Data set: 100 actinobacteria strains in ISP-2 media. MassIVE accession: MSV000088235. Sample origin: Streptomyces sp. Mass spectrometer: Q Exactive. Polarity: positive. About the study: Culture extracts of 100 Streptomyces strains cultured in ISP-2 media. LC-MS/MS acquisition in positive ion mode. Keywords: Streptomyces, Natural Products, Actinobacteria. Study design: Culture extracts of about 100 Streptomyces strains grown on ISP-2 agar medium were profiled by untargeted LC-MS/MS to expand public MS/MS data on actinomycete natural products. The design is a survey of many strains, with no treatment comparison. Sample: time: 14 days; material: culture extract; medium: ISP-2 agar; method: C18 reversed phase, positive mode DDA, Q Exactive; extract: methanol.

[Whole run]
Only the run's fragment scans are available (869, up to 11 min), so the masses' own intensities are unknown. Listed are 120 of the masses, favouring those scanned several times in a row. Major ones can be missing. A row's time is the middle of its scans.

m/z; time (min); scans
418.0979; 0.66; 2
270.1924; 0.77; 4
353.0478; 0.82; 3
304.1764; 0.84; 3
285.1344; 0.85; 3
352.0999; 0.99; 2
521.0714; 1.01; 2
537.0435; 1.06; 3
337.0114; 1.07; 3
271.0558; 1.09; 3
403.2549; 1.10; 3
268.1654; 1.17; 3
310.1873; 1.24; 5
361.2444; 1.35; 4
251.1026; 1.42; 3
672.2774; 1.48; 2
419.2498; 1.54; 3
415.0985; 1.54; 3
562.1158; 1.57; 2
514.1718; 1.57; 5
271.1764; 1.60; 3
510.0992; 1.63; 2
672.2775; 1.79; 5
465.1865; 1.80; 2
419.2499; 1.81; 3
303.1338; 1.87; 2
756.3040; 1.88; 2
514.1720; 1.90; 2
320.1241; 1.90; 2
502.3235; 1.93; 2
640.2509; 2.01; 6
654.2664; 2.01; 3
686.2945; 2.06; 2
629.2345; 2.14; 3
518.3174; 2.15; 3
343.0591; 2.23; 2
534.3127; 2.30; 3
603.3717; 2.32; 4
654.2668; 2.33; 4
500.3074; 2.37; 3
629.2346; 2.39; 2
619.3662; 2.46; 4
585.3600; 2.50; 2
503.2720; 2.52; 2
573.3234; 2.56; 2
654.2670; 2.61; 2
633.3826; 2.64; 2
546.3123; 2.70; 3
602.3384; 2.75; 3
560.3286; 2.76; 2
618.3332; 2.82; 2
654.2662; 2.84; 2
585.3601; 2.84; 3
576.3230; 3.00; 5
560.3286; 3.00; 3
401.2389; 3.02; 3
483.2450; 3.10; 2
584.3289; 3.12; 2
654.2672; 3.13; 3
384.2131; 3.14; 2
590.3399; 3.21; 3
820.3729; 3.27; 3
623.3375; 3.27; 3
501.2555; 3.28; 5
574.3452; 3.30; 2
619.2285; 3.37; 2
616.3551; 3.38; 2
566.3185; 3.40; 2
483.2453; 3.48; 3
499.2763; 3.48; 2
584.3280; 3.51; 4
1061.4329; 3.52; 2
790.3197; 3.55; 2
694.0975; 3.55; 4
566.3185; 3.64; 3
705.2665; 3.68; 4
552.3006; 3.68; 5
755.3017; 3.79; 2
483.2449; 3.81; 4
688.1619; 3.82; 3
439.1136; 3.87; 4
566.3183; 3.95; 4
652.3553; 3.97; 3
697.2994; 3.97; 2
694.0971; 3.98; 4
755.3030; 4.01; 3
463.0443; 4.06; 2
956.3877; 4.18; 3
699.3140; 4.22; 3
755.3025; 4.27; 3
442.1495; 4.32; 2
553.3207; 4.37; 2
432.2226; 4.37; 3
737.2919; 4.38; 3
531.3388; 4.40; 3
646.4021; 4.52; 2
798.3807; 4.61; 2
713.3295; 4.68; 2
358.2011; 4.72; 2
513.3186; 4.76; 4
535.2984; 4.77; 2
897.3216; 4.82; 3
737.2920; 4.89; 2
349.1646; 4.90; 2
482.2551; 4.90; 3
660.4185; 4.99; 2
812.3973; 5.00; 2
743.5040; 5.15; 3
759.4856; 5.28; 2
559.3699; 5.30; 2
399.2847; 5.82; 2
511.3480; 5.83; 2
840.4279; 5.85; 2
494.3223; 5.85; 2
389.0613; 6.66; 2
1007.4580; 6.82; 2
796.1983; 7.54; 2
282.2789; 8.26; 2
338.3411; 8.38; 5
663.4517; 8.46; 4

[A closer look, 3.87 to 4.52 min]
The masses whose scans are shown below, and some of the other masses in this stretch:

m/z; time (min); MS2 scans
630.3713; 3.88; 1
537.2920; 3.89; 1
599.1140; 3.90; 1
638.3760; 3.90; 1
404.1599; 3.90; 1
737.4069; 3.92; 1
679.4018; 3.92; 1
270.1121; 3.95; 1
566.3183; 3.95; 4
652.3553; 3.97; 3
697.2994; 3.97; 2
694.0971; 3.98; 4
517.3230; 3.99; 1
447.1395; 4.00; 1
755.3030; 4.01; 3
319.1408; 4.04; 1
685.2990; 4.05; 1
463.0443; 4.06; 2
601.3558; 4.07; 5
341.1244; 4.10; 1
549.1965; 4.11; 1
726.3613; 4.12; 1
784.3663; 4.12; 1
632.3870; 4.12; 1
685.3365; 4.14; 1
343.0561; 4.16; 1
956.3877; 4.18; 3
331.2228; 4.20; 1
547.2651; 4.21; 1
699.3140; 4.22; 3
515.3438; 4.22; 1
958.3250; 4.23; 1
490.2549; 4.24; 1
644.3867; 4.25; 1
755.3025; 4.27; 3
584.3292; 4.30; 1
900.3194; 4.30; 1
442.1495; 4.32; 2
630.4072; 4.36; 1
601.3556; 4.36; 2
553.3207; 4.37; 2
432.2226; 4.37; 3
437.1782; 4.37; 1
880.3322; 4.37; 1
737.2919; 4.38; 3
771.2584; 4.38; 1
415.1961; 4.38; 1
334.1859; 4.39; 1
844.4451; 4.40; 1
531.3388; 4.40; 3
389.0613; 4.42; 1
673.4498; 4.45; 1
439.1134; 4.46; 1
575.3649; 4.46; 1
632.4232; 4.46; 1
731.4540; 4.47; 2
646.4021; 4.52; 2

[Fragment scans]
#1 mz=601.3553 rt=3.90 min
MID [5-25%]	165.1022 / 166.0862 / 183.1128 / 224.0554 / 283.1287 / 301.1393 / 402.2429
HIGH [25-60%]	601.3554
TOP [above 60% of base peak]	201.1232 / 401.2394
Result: Neutral formula C27H48N6O9 ([M+H]+); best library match deferrioxamine E, SMILES O=C1CCC(=O)N(O)CCCCCNC(=O)CCC(=O)N(O)CCCCCNC(=O)CCC(=O)N(O)CCCCCN1. Belongs to Phenylpropanoids and polyketides > Macrolactams.
Peaks:
165.1022 C9H13N2O+
166.0862 C9H12NO2+
183.1128 C9H15N2O2+
401.2394 C18H33N4O6+
601.3554 C27H49N6O9+ (precursor)

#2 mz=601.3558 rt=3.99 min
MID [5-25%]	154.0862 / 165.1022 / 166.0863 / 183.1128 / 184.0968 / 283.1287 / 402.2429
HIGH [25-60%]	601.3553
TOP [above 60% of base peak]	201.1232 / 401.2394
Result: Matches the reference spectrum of deferrioxamine E. Formula C27H48N6O9, ion [M+H]+, structure O=C1CCC(=O)N(O)CCCCCNC(=O)CCC(=O)N(O)CCCCCNC(=O)CCC(=O)N(O)CCCCCN1. Belongs to Macrolactams.
Peaks:
154.0862 C8H12NO2+
165.1022 C9H13N2O+
166.0863 C9H12NO2+
183.1128 C9H15N2O2+
401.2394 C18H33N4O6+
601.3553 C27H49N6O9+ (precursor)

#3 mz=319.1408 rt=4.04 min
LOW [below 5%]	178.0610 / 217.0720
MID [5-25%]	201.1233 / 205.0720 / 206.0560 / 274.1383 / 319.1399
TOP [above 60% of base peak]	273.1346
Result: Likely formula C15H18N4O4 ([M+H]+, ion C15H19N4O4+). Class: Carboxylic acids and derivatives.
Peaks:
205.0720 C9H9N4O2+
206.0560 C9H8N3O3+
217.0720 C10H9N4O2+
273.1346 C14H17N4O2+
319.1399 C15H19N4O4+ (precursor)

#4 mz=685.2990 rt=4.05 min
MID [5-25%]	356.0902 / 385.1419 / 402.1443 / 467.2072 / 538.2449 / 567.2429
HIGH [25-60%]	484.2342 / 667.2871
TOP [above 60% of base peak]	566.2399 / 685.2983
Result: Candidate ion formulas, none certain: C35H45N2O12+, score 0.08. Losses from the precursor: H2O to 667.2871.

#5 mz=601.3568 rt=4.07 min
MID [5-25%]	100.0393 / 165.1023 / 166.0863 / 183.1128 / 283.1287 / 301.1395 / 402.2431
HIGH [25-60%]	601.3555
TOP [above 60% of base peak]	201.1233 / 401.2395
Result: C27H48N6O9, seen as [M+H]+. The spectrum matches deferrioxamine E, O=C1CCC(=O)N(O)CCCCCNC(=O)CCC(=O)N(O)CCCCCNC(=O)CCC(=O)N(O)CCCCCN1 (MSI level 2). Class: Macrolactams.
Peaks:
100.0393 C4H6NO2+
165.1023 C9H13N2O+
166.0863 C9H12NO2+
183.1128 C9H15N2O2+
401.2395 C18H33N4O6+
601.3555 C27H49N6O9+ (precursor)

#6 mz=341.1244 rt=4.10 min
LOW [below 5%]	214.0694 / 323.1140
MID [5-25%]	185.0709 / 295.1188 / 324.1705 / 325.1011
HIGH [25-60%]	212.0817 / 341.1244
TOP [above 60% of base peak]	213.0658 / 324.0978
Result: Likely formula C17H16N4O4 ([M+H]+, ion C17H17N4O4+). Class: Carboxylic acids and derivatives.
Structure candidates for C17H16N4O4 [M+H]+, most likely first:
NC(=O)CCC(NC(=O)c1cc2c(cn1)[nH]c1ccccc12)C(=O)O 0.11
NC(=O)CCC(NC(=O)c1nccc2c1[nH]c1ccccc12)C(=O)O (in silico) 0.09
not listed 0.80
Peaks:
185.0709 C11H9N2O+
212.0817 C12H10N3O+
213.0658 C12H9N2O2+
295.1188 C16H15N4O2+
324.0978 C17H14N3O4+
341.1244 C17H17N4O4+ (precursor)

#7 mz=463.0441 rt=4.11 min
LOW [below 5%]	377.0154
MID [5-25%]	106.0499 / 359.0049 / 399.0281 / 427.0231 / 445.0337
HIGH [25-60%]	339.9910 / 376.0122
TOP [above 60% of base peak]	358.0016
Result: Candidate ion formulas, none certain: C19H15N2O10S+, score 0.13. Losses from the precursor: CH2O2 + H2O to 399.0281. Small ions: 106.0499 C3H8NO3+.

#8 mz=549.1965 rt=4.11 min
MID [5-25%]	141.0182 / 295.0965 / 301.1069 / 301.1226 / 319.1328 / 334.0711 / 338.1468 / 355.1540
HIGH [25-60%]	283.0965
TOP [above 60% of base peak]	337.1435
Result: Tentative composition C27H33O12+.
Peaks:
141.0182 C6H5O4+
283.0965 C17H15O4+
295.0965 C18H15O4+
301.1069 C17H17O5+
301.1226 C21H17O2+
319.1328 C21H19O3+
337.1435 C21H21O4+
355.1540 C21H23O5+

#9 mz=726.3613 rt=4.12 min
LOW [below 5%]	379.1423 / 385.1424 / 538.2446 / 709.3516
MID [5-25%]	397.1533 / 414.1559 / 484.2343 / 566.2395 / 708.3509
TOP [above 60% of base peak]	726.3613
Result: Candidate ion formulas, none certain: C38H52N3O11+, score 0.13. Losses from the precursor: H2O to 708.3509.

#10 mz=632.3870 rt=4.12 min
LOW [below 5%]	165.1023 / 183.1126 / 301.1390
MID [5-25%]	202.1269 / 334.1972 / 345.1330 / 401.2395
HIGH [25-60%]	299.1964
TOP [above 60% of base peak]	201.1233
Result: Likely formula C29H53N5O10 ([M+H]+, ion C29H54N5O10+). Class: Fatty Acyls.
Structure candidates for C29H53N5O10 [M+H]+, most likely first:
CC(C)CCC(=O)N(O)CCCCCNC(=O)CCC(=O)N(O)CCCCCNC(=O)CCC(=O)N(O)CCCCC(=O)O (in silico) 0.11
CCCCCC(=O)N(O)CCCCCNC(=O)CCC(=O)N(O)CCCCCNC(=O)CCC(=O)N(O)CCCCC(=O)O (in silico) 0.10
CON(CCCCCNC(=O)CCC(=O)N(O)CCCCCNC(=O)CCC(=O)N(O)CCCCCO)C(=O)CCC(C)=O 0.07
not listed 0.72
Peaks:
165.1023 C9H13N2O+
299.1964 C15H27N2O4+
334.1972 C14H28N3O6+

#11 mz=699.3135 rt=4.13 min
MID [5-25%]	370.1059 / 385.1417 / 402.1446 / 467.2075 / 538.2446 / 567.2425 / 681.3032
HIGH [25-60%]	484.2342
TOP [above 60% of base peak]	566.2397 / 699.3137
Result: Candidate ion formulas, none certain: C36H47N2O12+, score 0.42. Losses from the precursor: H2O to 681.3032.

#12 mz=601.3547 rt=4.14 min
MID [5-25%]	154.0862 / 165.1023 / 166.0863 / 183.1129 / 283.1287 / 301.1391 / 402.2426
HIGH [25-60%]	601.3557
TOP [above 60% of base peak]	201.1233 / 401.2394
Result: [M+H]+ of deferrioxamine E (C27H48N6O9); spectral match. C1CCCCN(O)C(=O)CCC(=O)NCCCCCN(O)C(=O)CCC(=O)NCCCCCN(O)C(=O)CCC(=O)N1. Compound class: Macrolactams.
Peaks:
154.0862 C8H12NO2+
165.1023 C9H13N2O+
166.0863 C9H12NO2+
183.1129 C9H15N2O2+
401.2394 C18H33N4O6+
601.3557 C27H49N6O9+ (precursor)

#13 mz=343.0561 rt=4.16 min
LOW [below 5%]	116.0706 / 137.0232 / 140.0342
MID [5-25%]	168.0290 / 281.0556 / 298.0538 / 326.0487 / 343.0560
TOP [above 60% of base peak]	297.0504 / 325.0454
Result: Level 4: C16H10N2O7 | [M+H]+.
Peaks:
140.0342 C6H6NO3+
168.0290 C7H6NO4+
281.0556 C15H9N2O4+
297.0504 C15H9N2O5+
325.0454 C16H9N2O6+
343.0560 C16H11N2O7+ (precursor)

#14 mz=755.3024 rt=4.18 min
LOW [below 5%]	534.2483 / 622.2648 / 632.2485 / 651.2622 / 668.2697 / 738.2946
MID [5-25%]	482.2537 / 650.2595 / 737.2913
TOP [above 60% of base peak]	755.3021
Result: Candidate ion formulas, none certain: C38H47N2O14+, score 0.51. Top candidate: [M+H]+ of C38H46N2O14. Assuming C38H47N2O14+: assigned ions: 737.2913 C38H45N2O13+, 668.2697 C35H42NO12+, 650.2595 C35H40NO11+, 632.2485 C35H38NO10+, 622.2648 C34H40NO10+, 534.2483 C31H36NO7+, 482.2537 C28H36NO6+. Losses from the precursor: H2O to 737.2913.

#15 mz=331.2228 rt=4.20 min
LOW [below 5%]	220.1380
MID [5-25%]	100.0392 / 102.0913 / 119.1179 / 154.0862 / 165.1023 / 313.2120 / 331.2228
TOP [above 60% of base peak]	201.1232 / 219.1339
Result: Likely formula C16H30N2O5 ([M+H]+, ion C16H31N2O5+). Class: Fatty Acyls.
Peaks:
100.0392 C4H6NO2+
102.0913 C5H12NO+
119.1179 C5H15N2O+
154.0862 C8H12NO2+
165.1023 C9H13N2O+
219.1339 C9H19N2O4+
313.2120 C16H29N2O4+
331.2228 C16H31N2O5+ (precursor)

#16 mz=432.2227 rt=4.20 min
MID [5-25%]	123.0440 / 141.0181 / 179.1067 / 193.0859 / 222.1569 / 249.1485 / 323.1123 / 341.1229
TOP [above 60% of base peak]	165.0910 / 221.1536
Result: Likely formula C20H30O9 ([M+NH4]+, ion C20H34NO9+). Class: Organooxygen compounds.
Peaks:
123.0440 C7H7O2+
141.0181 C6H5O4+
165.0910 C10H13O2+
179.1067 C11H15O2+
193.0859 C11H13O3+
221.1536 C14H21O2+
249.1485 C15H21O3+

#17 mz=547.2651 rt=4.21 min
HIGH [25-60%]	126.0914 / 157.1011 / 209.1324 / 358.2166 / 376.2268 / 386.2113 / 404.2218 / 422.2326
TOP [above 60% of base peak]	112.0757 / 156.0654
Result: Likely formula C28H35NO9 ([M+NH4]+, ion C28H39N2O9+). This scan alone may not settle the call.
Peaks:
112.0757 C6H10NO+
126.0914 C7H12NO+
156.0654 C7H10NO3+
157.1011 C12H13+
209.1324 C16H17+
358.2166 C25H28NO+
376.2268 C25H30NO2+
386.2113 C26H28NO2+
404.2218 C26H30NO3+
422.2326 C26H32NO4+

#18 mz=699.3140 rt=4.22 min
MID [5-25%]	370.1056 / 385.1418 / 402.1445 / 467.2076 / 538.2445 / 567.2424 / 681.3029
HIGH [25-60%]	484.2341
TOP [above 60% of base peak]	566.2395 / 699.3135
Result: Tentative composition C32H48N6NaO8S+. This ion alone may not settle the call.
Peaks:
681.3029 C32H46N6NaO7S+
699.3135 C32H48N6NaO8S+ (precursor)

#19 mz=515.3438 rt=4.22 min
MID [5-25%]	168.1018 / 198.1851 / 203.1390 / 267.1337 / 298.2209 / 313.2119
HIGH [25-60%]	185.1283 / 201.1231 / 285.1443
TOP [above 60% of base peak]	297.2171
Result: Tentative composition C25H47N4O7+.
Peaks:
168.1018 C9H14NO2+
185.1283 C9H17N2O2+
198.1851 C12H24NO+
203.1390 C9H19N2O3+
267.1337 C13H19N2O4+
285.1443 C13H21N2O5+
297.2171 C16H29N2O3+
313.2119 C16H29N2O4+

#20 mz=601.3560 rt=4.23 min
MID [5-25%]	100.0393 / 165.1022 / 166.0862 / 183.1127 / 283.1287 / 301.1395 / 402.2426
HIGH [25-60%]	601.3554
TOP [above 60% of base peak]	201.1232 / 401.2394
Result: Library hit: deferrioxamine E; C27H48N6O9; [M+H]+; O=C1CCC(=O)N(O)CCCCCNC(=O)CCC(=O)N(O)CCCCCNC(=O)CCC(=O)N(O)CCCCCN1. Belongs to Macrolactams.
Peaks:
100.0393 C4H6NO2+
165.1022 C9H13N2O+
166.0862 C9H12NO2+
183.1127 C9H15N2O2+
401.2394 C18H33N4O6+
601.3554 C27H49N6O9+ (precursor)

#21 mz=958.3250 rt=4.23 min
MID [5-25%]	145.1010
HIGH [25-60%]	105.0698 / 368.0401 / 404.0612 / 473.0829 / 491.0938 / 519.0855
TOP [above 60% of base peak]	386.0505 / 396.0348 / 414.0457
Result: Small ions: 145.1010 C11H13+, 105.0698 C8H9+.

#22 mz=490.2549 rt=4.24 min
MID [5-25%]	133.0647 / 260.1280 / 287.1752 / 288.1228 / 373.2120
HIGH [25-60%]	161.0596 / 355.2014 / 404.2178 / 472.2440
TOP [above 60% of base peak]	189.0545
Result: Composition C25H36N3O7+; not identified further.
Peaks:
133.0647 C9H9O+
161.0596 C10H9O2+
189.0545 C11H9O3+
260.1280 C15H18NO3+
287.1752 C17H23N2O2+
288.1228 C16H18NO4+
355.2014 C21H27N2O3+
373.2120 C21H29N2O4+
404.2178 C21H30N3O5+
472.2440 C25H34N3O6+

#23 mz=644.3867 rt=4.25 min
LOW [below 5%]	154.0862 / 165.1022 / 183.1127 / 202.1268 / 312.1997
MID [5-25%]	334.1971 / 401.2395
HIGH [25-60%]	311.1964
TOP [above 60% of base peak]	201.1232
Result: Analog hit: MFO-1 | CC(=O)N(O)CCCCCN=C(O)CCC(=O)N(O)CCCCCN=C(O)CCC(=O)N(O)CCCCC(=O)O | [M+H]+ | delta +68.0626 | +C5H8. Likely C30H53N5O10, observed as [M+H]+. Treat the relationship as a lead only.
Peaks:
154.0862 C8H12NO2+
165.1022 C9H13N2O+
183.1127 C9H15N2O2+
311.1964 C16H27N2O4+
334.1971 C14H28N3O6+

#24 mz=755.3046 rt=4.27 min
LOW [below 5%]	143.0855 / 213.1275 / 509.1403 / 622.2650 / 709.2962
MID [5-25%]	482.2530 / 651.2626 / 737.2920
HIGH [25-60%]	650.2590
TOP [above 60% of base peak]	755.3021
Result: Candidate ion formulas, none certain: C38H47N2O14+, score 0.21. Losses from the precursor: H2O to 737.2920. Small ions: 143.0855 C11H11+.

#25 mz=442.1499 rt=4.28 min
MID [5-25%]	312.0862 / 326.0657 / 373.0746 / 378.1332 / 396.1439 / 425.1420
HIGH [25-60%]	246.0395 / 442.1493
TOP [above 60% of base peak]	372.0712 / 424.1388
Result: Likely formula C23H23NO8 ([M+H]+, ion C23H24NO8+).
Structure candidates for C23H23NO8 [M+H]+, most likely first:
CC1=CC(C)C(O)C(O)C(=O)C2(C)CNC3=C(O2)C(=O)c2c(cc(C)c(O)c2C1=O)C3=O 0.44
not listed 0.56
Peaks:
246.0395 C12H8NO5+
312.0862 C17H14NO5+
326.0657 C17H12NO6+
372.0712 C18H14NO8+
378.1332 C22H20NO5+
396.1439 C22H22NO6+
424.1388 C23H22NO7+
442.1493 C23H24NO8+ (precursor)

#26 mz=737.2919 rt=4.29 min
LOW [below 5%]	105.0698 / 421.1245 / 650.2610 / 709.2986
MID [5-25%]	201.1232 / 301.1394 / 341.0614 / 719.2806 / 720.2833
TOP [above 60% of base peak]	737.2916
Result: Candidate ion formulas, none certain: C39H49N2O8S2+, score 0.58; C38H45N2O13+, score 0.39. Top candidate: [M+H]+ of C39H48N2O8S2. Assuming C39H49N2O8S2+: assigned ions: 719.2806 C39H47N2O7S2+, 709.2986 C38H49N2O7S2+, 650.2610 C36H44NO6S2+, 105.0698 C8H9+. Losses from the precursor: H2O to 719.2806, CO to 709.2986.

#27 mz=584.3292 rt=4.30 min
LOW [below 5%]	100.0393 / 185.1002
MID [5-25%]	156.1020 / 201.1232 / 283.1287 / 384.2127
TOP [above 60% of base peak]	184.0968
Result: Likely formula C27H45N5O9 ([M+H]+, ion C27H46N5O9+).
Peaks:
156.1020 C8H14NO2+
184.0968 C9H14NO3+
283.1287 C13H19N2O5+
384.2127 C18H30N3O6+

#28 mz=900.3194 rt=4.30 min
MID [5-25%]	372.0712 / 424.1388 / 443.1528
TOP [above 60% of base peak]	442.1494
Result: Elutes with scan 25, and the two masses fit one molecule, C23H23NO8, as [M+H]+ there and [2M+NH4]+ here. So this ion is probably C46H50N3O16+.

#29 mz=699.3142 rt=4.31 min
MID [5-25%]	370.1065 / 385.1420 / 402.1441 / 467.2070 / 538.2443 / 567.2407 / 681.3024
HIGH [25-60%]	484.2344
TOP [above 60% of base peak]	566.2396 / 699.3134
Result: Tentative composition C32H48N6NaO8S+. This ion alone may not settle the call.
Peaks:
681.3024 C32H46N6NaO7S+
699.3134 C32H48N6NaO8S+ (precursor)

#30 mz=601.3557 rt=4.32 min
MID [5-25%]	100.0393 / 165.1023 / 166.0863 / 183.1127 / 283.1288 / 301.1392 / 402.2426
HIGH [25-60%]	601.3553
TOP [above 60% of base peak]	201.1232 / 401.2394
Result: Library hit: deferrioxamine E; C27H48N6O9; [M+H]+; O=C1CCC(=O)N(O)CCCCCNC(=O)CCC(=O)N(O)CCCCCNC(=O)CCC(=O)N(O)CCCCCN1. Compound class: Phenylpropanoids and polyketides / Macrolactams.
Peaks:
100.0393 C4H6NO2+
165.1023 C9H13N2O+
166.0863 C9H12NO2+
183.1127 C9H15N2O2+
401.2394 C18H33N4O6+
601.3553 C27H49N6O9+ (precursor)

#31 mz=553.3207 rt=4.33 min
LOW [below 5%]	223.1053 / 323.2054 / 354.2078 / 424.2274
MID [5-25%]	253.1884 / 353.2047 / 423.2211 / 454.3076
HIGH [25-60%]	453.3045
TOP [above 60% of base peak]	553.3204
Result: Likely formula C25H46N4O8 ([M+Na]+, ion C25H46N4NaO8+). Class: Fatty Acyls. This ion alone may not settle the call.
Peaks:
223.1053 C9H16N2NaO3+
423.2211 C18H32N4NaO6+
453.3045 C21H42N4NaO5+
553.3204 C25H46N4NaO8+ (precursor)

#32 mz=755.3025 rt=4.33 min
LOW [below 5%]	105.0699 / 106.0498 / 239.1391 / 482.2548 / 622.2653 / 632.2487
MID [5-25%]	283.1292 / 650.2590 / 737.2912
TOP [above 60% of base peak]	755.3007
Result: Candidate ion formulas, none certain: C38H47N2O14+, score 0.50. Top candidate: [M+H]+ of C38H46N2O14. Assuming C38H47N2O14+: fragments: 737.2912 C38H45N2O13+, 650.2590 C35H40NO11+, 632.2487 C35H38NO10+, 622.2653 C34H40NO10+, 482.2548 C28H36NO6+, 283.1292 C13H19N2O5+, 239.1391 C12H19N2O3+, 106.0498 C3H8NO3+, 105.0699 C8H9+. Losses from the precursor: H2O to 737.2912.

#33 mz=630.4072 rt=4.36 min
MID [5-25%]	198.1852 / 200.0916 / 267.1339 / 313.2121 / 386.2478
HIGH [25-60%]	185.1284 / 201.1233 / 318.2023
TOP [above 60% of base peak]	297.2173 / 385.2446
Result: Unassigned.

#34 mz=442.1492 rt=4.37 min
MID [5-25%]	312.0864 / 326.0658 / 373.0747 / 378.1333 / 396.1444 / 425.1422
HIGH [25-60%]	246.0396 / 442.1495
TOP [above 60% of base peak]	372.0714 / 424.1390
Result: Composition C23H24NO8+; not identified further.
Peaks:
246.0396 C12H8NO5+
312.0864 C17H14NO5+
326.0658 C17H12NO6+
372.0714 C18H14NO8+
378.1333 C22H20NO5+
396.1444 C22H22NO6+
424.1390 C23H22NO7+
442.1495 C23H24NO8+ (precursor)

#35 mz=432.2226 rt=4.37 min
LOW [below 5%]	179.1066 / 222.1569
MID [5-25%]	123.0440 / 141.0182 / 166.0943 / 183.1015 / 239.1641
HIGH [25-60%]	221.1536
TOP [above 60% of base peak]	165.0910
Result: Likely formula C20H30O9 ([M+NH4]+, ion C20H34NO9+). Class: Organooxygen compounds.
Peaks:
123.0440 C7H7O2+
141.0182 C6H5O4+
165.0910 C10H13O2+
179.1066 C11H15O2+
183.1015 C10H15O3+
221.1536 C14H21O2+
239.1641 C14H23O3+

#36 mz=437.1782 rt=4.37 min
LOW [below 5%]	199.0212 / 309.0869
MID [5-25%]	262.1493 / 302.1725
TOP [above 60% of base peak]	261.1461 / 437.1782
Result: Comes out with scan 16, and together they fit one molecule, C20H30O9, as [M+NH4]+ there and [M+Na]+ here. The ion is then C20H30NaO9+.
Peaks:
199.0212 C6H8NaO6+
261.1461 C14H22NaO3+
437.1782 C20H30NaO9+ (precursor)

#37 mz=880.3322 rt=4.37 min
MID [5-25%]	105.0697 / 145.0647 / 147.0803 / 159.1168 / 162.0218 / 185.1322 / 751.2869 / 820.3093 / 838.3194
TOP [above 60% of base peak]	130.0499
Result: Tentative composition C44H54N3O14S+.
Peaks:
105.0697 C8H9+
130.0499 C5H8NO3+
145.0647 C10H9O+
147.0803 C10H11O+
159.1168 C12H15+
162.0218 C5H8NO3S+
185.1322 C14H17+
820.3093 C42H50N3O12S+
838.3194 C42H52N3O13S+

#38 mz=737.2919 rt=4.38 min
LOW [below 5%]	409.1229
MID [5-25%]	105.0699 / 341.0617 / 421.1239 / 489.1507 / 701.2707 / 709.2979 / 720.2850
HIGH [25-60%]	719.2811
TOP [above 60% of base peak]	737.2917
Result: Candidate ion formulas, none certain: C38H45N2O13+, score 0.51. Top candidate: [M+H]+ of C38H44N2O13. Assuming C38H45N2O13+: fragment formulas: 719.2811 C38H43N2O12+, 709.2979 C37H45N2O12+, 701.2707 C38H41N2O11+, 489.1507 C23H25N2O10+, 421.1239 C19H21N2O9+, 409.1229 C18H21N2O9+, 341.0617 C13H13N2O9+, 105.0699 C8H9+. Losses from the precursor: H2O to 719.2811, CO to 709.2979, 2 H2O to 701.2707.

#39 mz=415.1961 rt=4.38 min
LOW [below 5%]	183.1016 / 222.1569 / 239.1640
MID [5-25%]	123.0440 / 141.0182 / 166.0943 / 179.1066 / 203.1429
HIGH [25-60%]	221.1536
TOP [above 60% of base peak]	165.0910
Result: Elutes with scan 16, and together they fit one molecule, C20H30O9, as [M+NH4]+ there and [M+H]+ here. So this ion is probably C20H31O9+.
Peaks:
123.0440 C7H7O2+
141.0182 C6H5O4+
165.0910 C10H13O2+
179.1066 C11H15O2+
183.1016 C10H15O3+
203.1429 C14H19O+
221.1536 C14H21O2+

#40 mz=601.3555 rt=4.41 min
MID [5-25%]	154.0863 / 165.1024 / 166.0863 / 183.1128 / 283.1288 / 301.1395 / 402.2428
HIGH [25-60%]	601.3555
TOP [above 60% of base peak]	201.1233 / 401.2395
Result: Putatively deferrioxamine E (C27H48N6O9, [M+H]+): O=C1CCC(=O)N(O)CCCCCNC(=O)CCC(=O)N(O)CCCCCNC(=O)CCC(=O)N(O)CCCCCN1. (Phenylpropanoids and polyketides / Macrolactams).
Peaks:
154.0863 C8H12NO2+
165.1024 C9H13N2O+
166.0863 C9H12NO2+
183.1128 C9H15N2O2+
401.2395 C18H33N4O6+
601.3555 C27H49N6O9+ (precursor)

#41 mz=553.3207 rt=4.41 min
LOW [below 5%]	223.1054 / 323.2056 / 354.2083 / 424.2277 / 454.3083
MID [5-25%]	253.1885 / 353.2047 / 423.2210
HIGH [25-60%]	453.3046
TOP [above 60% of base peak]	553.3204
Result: Likely formula C25H46N4O8 ([M+Na]+, ion C25H46N4NaO8+). Class: Fatty Acyls. This ion alone may not settle the call.
Peaks:
223.1054 C9H16N2NaO3+
423.2210 C18H32N4NaO6+
453.3046 C21H42N4NaO5+
553.3204 C25H46N4NaO8+ (precursor)

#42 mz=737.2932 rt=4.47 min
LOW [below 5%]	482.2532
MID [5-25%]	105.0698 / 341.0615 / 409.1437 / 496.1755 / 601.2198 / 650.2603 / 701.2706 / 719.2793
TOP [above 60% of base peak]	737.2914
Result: Candidate ion formulas, none certain: C36H44F3N2O11+, score 0.78; C38H45N2O13+, score 0.17. Top candidate: [M+H]+ of C36H43F3N2O11. Assuming C36H44F3N2O11+: fragments: 719.2793 C36H42F3N2O10+, 701.2706 C36H40F3N2O9+, 105.0698 C8H9+. Losses from the precursor: 2 H2O to 701.2706.

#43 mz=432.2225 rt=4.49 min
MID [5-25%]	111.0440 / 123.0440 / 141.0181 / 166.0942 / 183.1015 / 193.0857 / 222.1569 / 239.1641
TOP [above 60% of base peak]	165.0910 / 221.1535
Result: Likely formula C20H30O9 ([M+NH4]+, ion C20H34NO9+). Class: Organooxygen compounds.
Peaks:
111.0440 C6H7O2+
123.0440 C7H7O2+
141.0181 C6H5O4+
165.0910 C10H13O2+
183.1015 C10H15O3+
193.0857 C11H13O3+
221.1535 C14H21O2+
239.1641 C14H23O3+

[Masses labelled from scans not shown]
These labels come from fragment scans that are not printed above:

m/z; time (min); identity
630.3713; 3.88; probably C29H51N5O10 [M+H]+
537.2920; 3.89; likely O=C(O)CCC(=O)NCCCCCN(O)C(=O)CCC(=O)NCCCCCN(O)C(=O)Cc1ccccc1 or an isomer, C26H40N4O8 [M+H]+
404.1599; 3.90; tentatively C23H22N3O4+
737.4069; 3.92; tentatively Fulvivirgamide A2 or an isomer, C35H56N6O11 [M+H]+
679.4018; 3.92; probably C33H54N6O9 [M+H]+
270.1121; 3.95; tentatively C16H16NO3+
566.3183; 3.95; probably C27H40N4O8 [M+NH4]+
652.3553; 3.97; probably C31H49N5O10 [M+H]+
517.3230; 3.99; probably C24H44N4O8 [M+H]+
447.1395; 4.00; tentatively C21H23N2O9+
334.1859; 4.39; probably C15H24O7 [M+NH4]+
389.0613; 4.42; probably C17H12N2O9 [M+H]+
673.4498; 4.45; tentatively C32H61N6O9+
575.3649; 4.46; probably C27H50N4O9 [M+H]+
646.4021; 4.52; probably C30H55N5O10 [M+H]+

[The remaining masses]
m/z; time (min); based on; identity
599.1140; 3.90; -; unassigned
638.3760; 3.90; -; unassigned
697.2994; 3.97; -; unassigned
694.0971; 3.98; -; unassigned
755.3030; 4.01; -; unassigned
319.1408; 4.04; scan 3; probably C15H18N4O4 [M+H]+
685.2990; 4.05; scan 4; unassigned
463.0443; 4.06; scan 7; unassigned
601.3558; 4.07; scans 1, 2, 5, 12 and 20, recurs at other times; putatively deferrioxamine E, C27H48N6O9 [M+H]+ (perhaps background, or a peak's tail)
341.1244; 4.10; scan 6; probably C17H16N4O4 [M+H]+
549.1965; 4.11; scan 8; tentatively C27H33O12+
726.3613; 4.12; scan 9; unassigned
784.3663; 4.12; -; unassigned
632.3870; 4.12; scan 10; probably C29H53N5O10 [M+H]+
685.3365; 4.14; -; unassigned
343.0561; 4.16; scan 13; probably C16H10N2O7 [M+H]+
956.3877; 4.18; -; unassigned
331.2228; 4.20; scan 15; probably C16H30N2O5 [M+H]+
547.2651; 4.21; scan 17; probably C28H35NO9 [M+NH4]+
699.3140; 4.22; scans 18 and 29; tentatively C32H48N6NaO8S+
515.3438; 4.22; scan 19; tentatively C25H47N4O7+
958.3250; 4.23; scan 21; unassigned
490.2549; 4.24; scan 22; C25H36N3O7+
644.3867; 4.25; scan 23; probably C30H53N5O10 [M+H]+
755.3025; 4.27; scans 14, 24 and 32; unassigned
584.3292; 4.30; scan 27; probably C27H45N5O9 [M+H]+
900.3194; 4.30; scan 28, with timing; probably [2M+NH4]+ of the molecule that gives 442.1495 (C23H23NO8)
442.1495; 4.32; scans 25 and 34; probably C23H23NO8 [M+H]+
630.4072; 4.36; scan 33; unassigned
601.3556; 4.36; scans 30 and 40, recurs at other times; putatively deferrioxamine E, C27H48N6O9 [M+H]+ (perhaps background, or a peak's tail)
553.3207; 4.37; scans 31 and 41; probably C25H46N4O8 [M+Na]+
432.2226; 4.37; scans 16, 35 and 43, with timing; probably [M+NH4]+ of the molecule that gives 415.1961 (C20H30O9)
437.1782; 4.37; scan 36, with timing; probably [M+Na]+ of the molecule that gives 415.1961 (C20H30O9)
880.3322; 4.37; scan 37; tentatively C44H54N3O14S+
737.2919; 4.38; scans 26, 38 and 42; unassigned
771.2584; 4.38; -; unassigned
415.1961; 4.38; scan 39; probably C20H30O9 [M+H]+
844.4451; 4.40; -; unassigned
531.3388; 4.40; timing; probably [M+H]+ of the molecule that gives 553.3207 (C25H46N4O8)
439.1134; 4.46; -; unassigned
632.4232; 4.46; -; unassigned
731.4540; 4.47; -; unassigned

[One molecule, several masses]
- At 4.32 min, 2 masses probably come from one molecule, C23H23NO8: 442.1495 [M+H]+ and 900.3194 [2M+NH4]+.
- At 4.37 min, 2 masses probably come from one molecule, C25H46N4O8: 553.3207 [M+Na]+ and 531.3388 [M+H]+.
- At 4.38 min, 3 masses probably come from one molecule, C20H30O9: 415.1961 [M+H]+, 437.1782 [M+Na]+ and 432.2226 [M+NH4]+.